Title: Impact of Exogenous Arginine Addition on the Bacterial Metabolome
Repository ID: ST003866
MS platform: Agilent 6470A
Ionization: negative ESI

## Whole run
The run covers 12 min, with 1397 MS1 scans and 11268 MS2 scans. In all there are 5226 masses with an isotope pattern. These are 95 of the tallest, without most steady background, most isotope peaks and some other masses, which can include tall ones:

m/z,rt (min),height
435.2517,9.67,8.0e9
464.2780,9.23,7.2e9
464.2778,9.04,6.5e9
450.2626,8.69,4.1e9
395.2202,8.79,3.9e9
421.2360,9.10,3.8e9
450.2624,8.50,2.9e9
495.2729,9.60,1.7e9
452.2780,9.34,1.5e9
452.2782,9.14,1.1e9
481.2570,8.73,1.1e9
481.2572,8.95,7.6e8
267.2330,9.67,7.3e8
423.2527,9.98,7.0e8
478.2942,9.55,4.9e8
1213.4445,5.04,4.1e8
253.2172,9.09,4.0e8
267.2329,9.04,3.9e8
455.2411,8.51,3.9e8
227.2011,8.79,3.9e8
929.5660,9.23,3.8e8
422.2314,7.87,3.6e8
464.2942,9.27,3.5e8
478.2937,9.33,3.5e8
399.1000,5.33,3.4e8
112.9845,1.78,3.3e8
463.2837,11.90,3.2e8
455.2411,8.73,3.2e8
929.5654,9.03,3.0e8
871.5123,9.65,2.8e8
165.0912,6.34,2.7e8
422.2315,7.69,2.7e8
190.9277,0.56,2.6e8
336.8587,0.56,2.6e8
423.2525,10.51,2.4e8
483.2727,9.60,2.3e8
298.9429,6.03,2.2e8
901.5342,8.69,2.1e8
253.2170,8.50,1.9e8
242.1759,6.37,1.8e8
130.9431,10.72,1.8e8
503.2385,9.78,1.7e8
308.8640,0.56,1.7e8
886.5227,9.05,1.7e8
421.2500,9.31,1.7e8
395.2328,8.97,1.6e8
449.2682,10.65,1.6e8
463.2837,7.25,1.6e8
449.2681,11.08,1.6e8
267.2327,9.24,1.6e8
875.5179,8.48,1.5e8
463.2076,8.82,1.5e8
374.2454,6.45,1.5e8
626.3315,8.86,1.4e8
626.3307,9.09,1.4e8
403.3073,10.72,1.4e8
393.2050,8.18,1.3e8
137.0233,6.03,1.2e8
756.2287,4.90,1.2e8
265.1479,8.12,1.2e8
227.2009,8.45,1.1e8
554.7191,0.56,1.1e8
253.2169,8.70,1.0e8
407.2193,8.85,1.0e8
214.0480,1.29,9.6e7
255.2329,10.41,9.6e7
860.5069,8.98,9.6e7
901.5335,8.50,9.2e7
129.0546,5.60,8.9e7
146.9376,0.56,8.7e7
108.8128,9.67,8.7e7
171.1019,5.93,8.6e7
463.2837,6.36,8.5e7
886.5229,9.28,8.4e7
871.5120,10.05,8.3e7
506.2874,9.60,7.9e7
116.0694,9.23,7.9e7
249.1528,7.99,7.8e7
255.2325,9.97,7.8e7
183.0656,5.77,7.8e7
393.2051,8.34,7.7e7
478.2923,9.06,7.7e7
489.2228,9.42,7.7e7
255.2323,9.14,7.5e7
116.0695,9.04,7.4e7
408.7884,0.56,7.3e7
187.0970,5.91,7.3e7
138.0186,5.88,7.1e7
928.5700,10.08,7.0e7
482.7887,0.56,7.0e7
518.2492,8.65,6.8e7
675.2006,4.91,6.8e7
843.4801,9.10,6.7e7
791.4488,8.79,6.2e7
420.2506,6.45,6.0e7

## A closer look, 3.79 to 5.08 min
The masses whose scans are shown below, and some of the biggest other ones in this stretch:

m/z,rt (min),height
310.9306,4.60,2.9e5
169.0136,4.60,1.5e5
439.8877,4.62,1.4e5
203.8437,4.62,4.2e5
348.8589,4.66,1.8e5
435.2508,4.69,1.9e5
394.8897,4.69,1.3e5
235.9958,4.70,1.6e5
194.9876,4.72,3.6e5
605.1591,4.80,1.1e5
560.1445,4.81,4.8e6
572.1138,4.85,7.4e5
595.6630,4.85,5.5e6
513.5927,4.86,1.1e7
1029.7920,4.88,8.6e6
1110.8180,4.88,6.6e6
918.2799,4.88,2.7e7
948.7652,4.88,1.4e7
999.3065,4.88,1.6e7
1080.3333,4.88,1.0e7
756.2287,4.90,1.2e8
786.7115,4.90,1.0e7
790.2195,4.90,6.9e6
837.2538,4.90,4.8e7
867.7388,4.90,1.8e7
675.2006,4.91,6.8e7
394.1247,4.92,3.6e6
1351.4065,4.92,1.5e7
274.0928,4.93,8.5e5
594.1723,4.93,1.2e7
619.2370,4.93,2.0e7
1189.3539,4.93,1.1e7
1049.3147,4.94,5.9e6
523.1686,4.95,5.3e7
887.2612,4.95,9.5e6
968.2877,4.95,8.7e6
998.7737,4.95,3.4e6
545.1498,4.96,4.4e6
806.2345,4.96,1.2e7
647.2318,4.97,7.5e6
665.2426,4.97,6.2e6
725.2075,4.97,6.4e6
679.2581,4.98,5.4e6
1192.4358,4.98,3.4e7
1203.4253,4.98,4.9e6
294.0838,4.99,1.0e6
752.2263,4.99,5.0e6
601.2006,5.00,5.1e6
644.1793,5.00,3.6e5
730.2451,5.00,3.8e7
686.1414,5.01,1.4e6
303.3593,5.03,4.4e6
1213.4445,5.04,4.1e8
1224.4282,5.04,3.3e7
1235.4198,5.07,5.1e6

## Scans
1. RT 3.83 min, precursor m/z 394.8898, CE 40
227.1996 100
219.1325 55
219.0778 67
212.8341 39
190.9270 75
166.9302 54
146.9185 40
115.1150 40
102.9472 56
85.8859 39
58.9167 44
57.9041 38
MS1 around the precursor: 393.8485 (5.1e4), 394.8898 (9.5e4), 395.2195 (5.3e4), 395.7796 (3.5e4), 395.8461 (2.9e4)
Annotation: Reads as inorganic or metal-containing ion. The spectrum may be mixed.

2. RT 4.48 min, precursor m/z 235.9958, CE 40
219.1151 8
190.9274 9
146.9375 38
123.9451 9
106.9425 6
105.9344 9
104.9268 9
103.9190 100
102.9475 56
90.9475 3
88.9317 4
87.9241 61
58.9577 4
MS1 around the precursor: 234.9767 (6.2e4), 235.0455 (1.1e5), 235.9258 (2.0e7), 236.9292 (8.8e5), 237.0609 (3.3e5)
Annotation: Reads as inorganic or metal-containing ion. The spectrum may be mixed.

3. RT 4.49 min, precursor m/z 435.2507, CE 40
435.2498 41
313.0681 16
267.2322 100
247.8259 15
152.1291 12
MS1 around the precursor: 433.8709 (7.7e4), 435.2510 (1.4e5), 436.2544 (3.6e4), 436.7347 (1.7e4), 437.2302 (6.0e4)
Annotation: Tentative composition C21H40O7P-. This scan alone may not settle the call.
Annotated peaks: 435.2498 C21H40O7P- precursor | 267.2322 C17H31O2-
Possible structures for C21H41O7P [M-H]- (probability): 1-octadecanoylglycerone 3-phosphate, CCCCCCCCCCCCCCCCCC(=O)OCC(=O)COP(=O)(O)O (0.19) | none of these (0.81)

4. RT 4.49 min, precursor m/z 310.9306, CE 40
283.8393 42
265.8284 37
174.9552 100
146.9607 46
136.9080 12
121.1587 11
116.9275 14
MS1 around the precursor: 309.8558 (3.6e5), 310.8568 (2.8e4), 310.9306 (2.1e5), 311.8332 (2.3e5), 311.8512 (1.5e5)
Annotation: Reads as inorganic or metal-containing ion.

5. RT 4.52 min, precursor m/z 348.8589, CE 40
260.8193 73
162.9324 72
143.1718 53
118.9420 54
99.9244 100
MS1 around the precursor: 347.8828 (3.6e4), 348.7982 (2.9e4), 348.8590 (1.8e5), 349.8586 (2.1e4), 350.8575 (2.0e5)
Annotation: Reads as inorganic or metal-containing ion.

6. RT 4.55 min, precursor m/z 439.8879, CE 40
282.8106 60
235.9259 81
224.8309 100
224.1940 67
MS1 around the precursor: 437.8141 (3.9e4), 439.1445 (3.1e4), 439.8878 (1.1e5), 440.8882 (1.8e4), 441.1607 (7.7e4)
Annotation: Reads as inorganic or metal-containing ion.

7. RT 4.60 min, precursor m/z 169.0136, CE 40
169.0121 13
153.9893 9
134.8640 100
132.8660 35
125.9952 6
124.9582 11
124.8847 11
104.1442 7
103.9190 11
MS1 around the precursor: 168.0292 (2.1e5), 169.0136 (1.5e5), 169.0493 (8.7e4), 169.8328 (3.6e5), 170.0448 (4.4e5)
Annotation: Tentative composition C7H5O5-. Much of the strong signal is not assigned to this ion. The spectrum may be mixed.

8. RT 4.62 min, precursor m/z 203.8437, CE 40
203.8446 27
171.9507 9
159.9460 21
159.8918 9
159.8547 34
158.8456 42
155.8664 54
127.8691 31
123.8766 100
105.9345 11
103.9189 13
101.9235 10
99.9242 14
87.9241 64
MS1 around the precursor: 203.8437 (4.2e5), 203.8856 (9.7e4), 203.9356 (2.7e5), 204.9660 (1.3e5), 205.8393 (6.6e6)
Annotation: Reads as inorganic or metal-containing ion. The spectrum may be mixed.

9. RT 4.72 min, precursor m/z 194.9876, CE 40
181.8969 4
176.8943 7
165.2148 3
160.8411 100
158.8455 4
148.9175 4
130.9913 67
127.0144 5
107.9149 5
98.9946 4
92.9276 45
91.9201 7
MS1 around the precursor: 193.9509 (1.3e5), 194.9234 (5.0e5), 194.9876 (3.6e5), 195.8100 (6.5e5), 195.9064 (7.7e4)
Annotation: Reads as inorganic or metal-containing ion. The spectrum may be mixed.

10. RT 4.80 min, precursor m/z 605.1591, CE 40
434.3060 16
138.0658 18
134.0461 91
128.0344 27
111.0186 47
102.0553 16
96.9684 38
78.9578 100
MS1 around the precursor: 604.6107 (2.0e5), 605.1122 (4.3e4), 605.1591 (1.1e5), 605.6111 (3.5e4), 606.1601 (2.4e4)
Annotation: Candidate ion formulas, none certain: C19H35N4O14P2-, score 0.19. The spectrum may be mixed.

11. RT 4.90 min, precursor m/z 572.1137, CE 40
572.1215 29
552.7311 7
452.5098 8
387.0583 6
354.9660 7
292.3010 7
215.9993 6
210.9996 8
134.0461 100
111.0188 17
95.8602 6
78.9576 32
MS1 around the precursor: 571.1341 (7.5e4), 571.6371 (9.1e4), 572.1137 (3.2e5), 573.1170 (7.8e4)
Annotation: C19H23N7O12P-; most likely C19H24N7O12P as [M-H]-. No structure assigned.
Annotated peaks: 111.0188 C4H3N2O2- | 78.9576 O3P-
Possible structures for C19H24N7O12P [M-H]- (probability): Nc1ncnc2c1ncn2C1OC(CO)C(OP(=O)(O)OCC2OC(n3ccc(=O)[nH]c3=O)C(O)C2O)C1O (0.48) | Uridylyladenosine, Nc1ncnc2c1ncn2C1OC(COP(=O)(O)OC2C(CO)OC(n3ccc(=O)[nH]c3=O)C2O)C(O)C1O (0.15) | Nc1ncnc2c1ncn2C1OC(CO)C(O)C1OP(=O)(O)OCC1OC(n2ccc(=O)[nH]c2=O)C(O)C1O (0.07) | Nc1ncnc2c1ncn2C1OC(COP(=O)(O)OC2C(O)C(CO)OC2n2ccc(O)nc2=O)C(O)C1O (0.05) | none of these (0.25)

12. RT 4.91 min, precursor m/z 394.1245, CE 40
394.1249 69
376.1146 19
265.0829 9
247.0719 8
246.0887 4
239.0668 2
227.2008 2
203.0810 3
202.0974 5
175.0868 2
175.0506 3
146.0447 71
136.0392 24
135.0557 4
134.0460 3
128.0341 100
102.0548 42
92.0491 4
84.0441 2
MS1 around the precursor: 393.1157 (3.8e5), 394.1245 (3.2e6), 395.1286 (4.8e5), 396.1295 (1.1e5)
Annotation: C17H20N3O8-; most likely C17H21N3O8 as [M-H]-. No structure assigned. Class: Carboxylic acids and derivatives.
Annotated peaks: 394.1249 C17H20N3O8- precursor | 376.1146 C17H18N3O7- (H2O lost) | 265.0829 C12H13N2O5- | 247.0719 C12H11N2O4- | 202.0974 C11H12N3O- | 146.0447 C5H8NO4- | 136.0392 C7H6NO2- | 135.0557 C7H7N2O- | 128.0341 C5H6NO3- | 102.0548 C4H8NO2-
Possible structures for C17H21N3O8 [M-H]- (probability): Nc1ccc(C(=O)NC(CCC(=O)O)C(=O)NC(CCC(=O)O)C(=O)O)cc1 (0.08) | Nc1ccc(C(=O)NC(CCC(=O)NC(CCC(=O)O)C(=O)O)C(=O)O)cc1 (in silico) (0.07) | none of these (0.85)

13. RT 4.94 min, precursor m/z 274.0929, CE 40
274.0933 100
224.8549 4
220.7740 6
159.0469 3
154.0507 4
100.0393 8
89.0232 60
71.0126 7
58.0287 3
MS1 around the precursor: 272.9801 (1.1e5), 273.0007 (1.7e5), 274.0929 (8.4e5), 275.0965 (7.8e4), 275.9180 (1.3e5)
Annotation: The ion is C11H16NO7-.
Annotated peaks: 274.0933 C11H16NO7- precursor | 154.0507 C7H8NO3- | 100.0393 C4H6NO2- | 89.0232 C3H5O3- | 71.0126 C3H3O2- | 58.0287 C2H4NO-

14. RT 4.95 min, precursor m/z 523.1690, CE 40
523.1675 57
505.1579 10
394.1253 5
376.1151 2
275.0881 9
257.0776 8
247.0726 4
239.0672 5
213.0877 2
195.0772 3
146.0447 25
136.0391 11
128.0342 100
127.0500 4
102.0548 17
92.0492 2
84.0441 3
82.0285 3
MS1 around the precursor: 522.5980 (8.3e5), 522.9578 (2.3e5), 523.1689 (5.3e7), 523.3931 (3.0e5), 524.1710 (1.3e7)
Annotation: C22H27N4O11-; most likely C22H28N4O11 as [M-H]-. No structure assigned.
Annotated peaks: 523.1675 C22H27N4O11- precursor | 505.1579 C22H25N4O10- (H2O lost) | 394.1253 C17H20N3O8- | 275.0881 C10H15N2O7- | 257.0776 C10H13N2O6- | 239.0672 C10H11N2O5- | 146.0447 C5H8NO4- | 136.0391 C7H6NO2- | 128.0342 C5H6NO3- | 102.0548 C4H8NO2-
Possible structures for C22H28N4O11 [M-H]- (probability): Nc1ccc(C(=O)NC(CCC(=O)NC(CCC(=O)NC(CCC(=O)O)C(=O)O)C(=O)O)C(=O)O)cc1 (0.49) | Nc1ccc(C(=O)NC(CCC(=O)O)C(=O)NC(CCC(=O)O)C(=O)NC(CCC(=O)O)C(=O)O)cc1 (0.03) | none of these (0.48)

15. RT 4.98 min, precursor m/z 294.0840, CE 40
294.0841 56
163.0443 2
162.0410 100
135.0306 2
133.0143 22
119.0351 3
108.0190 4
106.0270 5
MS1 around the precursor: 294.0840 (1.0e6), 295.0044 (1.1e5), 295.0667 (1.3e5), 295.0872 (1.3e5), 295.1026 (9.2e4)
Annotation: The ion is C11H12N5O5-.
Annotated peaks: 294.0841 C11H12N5O5- precursor | 162.0410 C6H4N5O-

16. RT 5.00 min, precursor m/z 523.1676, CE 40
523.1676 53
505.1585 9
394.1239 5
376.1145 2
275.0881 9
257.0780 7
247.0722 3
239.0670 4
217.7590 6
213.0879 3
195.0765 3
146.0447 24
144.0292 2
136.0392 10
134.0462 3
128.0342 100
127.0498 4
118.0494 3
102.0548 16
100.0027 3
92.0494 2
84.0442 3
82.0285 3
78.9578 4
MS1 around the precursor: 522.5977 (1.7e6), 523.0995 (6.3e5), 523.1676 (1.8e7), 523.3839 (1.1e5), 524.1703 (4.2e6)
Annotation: C22H27N4O11-; most likely C22H28N4O11 as [M-H]-. No structure assigned.
Annotated peaks: 523.1676 C22H27N4O11- precursor | 505.1585 C22H25N4O10- (H2O lost) | 394.1239 C17H20N3O8- | 275.0881 C10H15N2O7- | 257.0780 C10H13N2O6- | 239.0670 C10H11N2O5- | 146.0447 C5H8NO4- | 136.0392 C7H6NO2- | 128.0342 C5H6NO3- | 102.0548 C4H8NO2-
Possible structures for C22H28N4O11 [M-H]- (probability): Nc1ccc(C(=O)NC(CCC(=O)NC(CCC(=O)NC(CCC(=O)O)C(=O)O)C(=O)O)C(=O)O)cc1 (0.49) | Nc1ccc(C(=O)NC(CCC(=O)O)C(=O)NC(CCC(=O)O)C(=O)NC(CCC(=O)O)C(=O)O)cc1 (0.03) | none of these (0.48)

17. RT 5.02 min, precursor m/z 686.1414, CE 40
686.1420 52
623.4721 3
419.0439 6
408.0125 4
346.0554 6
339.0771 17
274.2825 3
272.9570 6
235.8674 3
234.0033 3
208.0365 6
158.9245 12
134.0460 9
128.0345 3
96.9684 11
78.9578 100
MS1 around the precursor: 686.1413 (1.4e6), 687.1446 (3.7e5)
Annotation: [M-H]- of C21H35N7O13P2S: 3'-Dephosphocoenzyme A, CC(C)(COP(=O)(O)OP(=O)(O)OCC1OC(n2cnc3c(N)ncnc32)C(O)C1O)C(O)C(=O)NCCC(=O)NCCS.
Annotated peaks: 686.1420 C21H34N7O13P2S- precursor | 96.9684 H2O4P- dihydrogen phosphate | 78.9578 O3P- metaphosphate
Possible structures for C21H35N7O13P2S [M-H]- (probability): 3'-Dephosphocoenzyme A, CC(C)(COP(=O)(O)OP(=O)(O)OCC1OC(n2cnc3c(N)ncnc32)C(O)C1O)C(O)C(=O)NCCC(=O)NCCS (0.97) | none of these (0.03)

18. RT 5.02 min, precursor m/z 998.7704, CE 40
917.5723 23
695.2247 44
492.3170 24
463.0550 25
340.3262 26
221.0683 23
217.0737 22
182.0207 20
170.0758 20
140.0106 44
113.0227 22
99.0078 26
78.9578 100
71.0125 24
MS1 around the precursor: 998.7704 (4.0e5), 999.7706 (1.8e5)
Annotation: Unknown.

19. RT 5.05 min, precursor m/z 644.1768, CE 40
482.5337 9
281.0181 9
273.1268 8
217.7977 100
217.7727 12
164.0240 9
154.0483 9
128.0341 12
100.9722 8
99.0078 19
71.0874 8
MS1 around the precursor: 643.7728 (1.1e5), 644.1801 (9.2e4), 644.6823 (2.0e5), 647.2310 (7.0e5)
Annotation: No confident match or formula. The spectrum may be mixed.

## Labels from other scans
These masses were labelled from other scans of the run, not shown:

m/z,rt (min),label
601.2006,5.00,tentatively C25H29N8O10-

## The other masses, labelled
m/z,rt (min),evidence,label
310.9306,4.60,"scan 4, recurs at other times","probably an inorganic or metal-containing ion (perhaps background, or a peak's tail)"
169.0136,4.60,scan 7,tentatively C7H5O5- (the spectrum may be mixed)
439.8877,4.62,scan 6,probably an inorganic or metal-containing ion
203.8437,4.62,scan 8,probably an inorganic or metal-containing ion
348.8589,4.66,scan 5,probably an inorganic or metal-containing ion
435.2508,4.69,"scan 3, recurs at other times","tentatively C21H40O7P- (perhaps background, or a peak's tail)"
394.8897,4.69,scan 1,probably an inorganic or metal-containing ion
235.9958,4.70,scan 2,probably an inorganic or metal-containing ion
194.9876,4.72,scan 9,probably an inorganic or metal-containing ion
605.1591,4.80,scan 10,not assigned
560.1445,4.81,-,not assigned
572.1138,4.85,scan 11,probably C19H24N7O12P [M-H]-
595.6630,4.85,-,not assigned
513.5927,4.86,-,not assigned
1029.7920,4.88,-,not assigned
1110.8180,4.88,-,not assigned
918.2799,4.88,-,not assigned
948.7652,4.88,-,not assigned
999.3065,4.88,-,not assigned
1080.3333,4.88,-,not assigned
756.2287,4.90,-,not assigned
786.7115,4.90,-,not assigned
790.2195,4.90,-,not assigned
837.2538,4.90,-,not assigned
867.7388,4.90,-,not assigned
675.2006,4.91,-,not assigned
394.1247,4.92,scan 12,probably C17H21N3O8 [M-H]-
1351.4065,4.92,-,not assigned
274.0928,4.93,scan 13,C11H16NO7-
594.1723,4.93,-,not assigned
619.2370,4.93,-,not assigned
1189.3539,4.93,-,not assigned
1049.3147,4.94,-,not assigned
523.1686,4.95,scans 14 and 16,probably C22H28N4O11 [M-H]-
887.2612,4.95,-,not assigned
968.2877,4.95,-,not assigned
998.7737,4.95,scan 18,not assigned
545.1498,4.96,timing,probably [M+Na-2H]- of the molecule that gives 523.1686 (C22H28N4O11)
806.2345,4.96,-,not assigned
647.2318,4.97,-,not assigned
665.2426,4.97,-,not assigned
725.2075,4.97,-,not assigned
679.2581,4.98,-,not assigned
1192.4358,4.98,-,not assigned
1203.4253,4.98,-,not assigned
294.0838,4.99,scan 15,C11H12N5O5-
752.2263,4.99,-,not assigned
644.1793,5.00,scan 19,not assigned
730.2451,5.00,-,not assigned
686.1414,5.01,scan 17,"3'-Dephosphocoenzyme A, C21H35N7O13P2S [M-H]-"
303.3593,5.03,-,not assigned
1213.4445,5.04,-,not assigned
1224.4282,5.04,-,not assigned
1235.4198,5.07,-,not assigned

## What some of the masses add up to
- At 4.95 min, 2 masses probably come from one molecule, C22H28N4O11: 523.1686 [M-H]- and 545.1498 [M+Na-2H]-.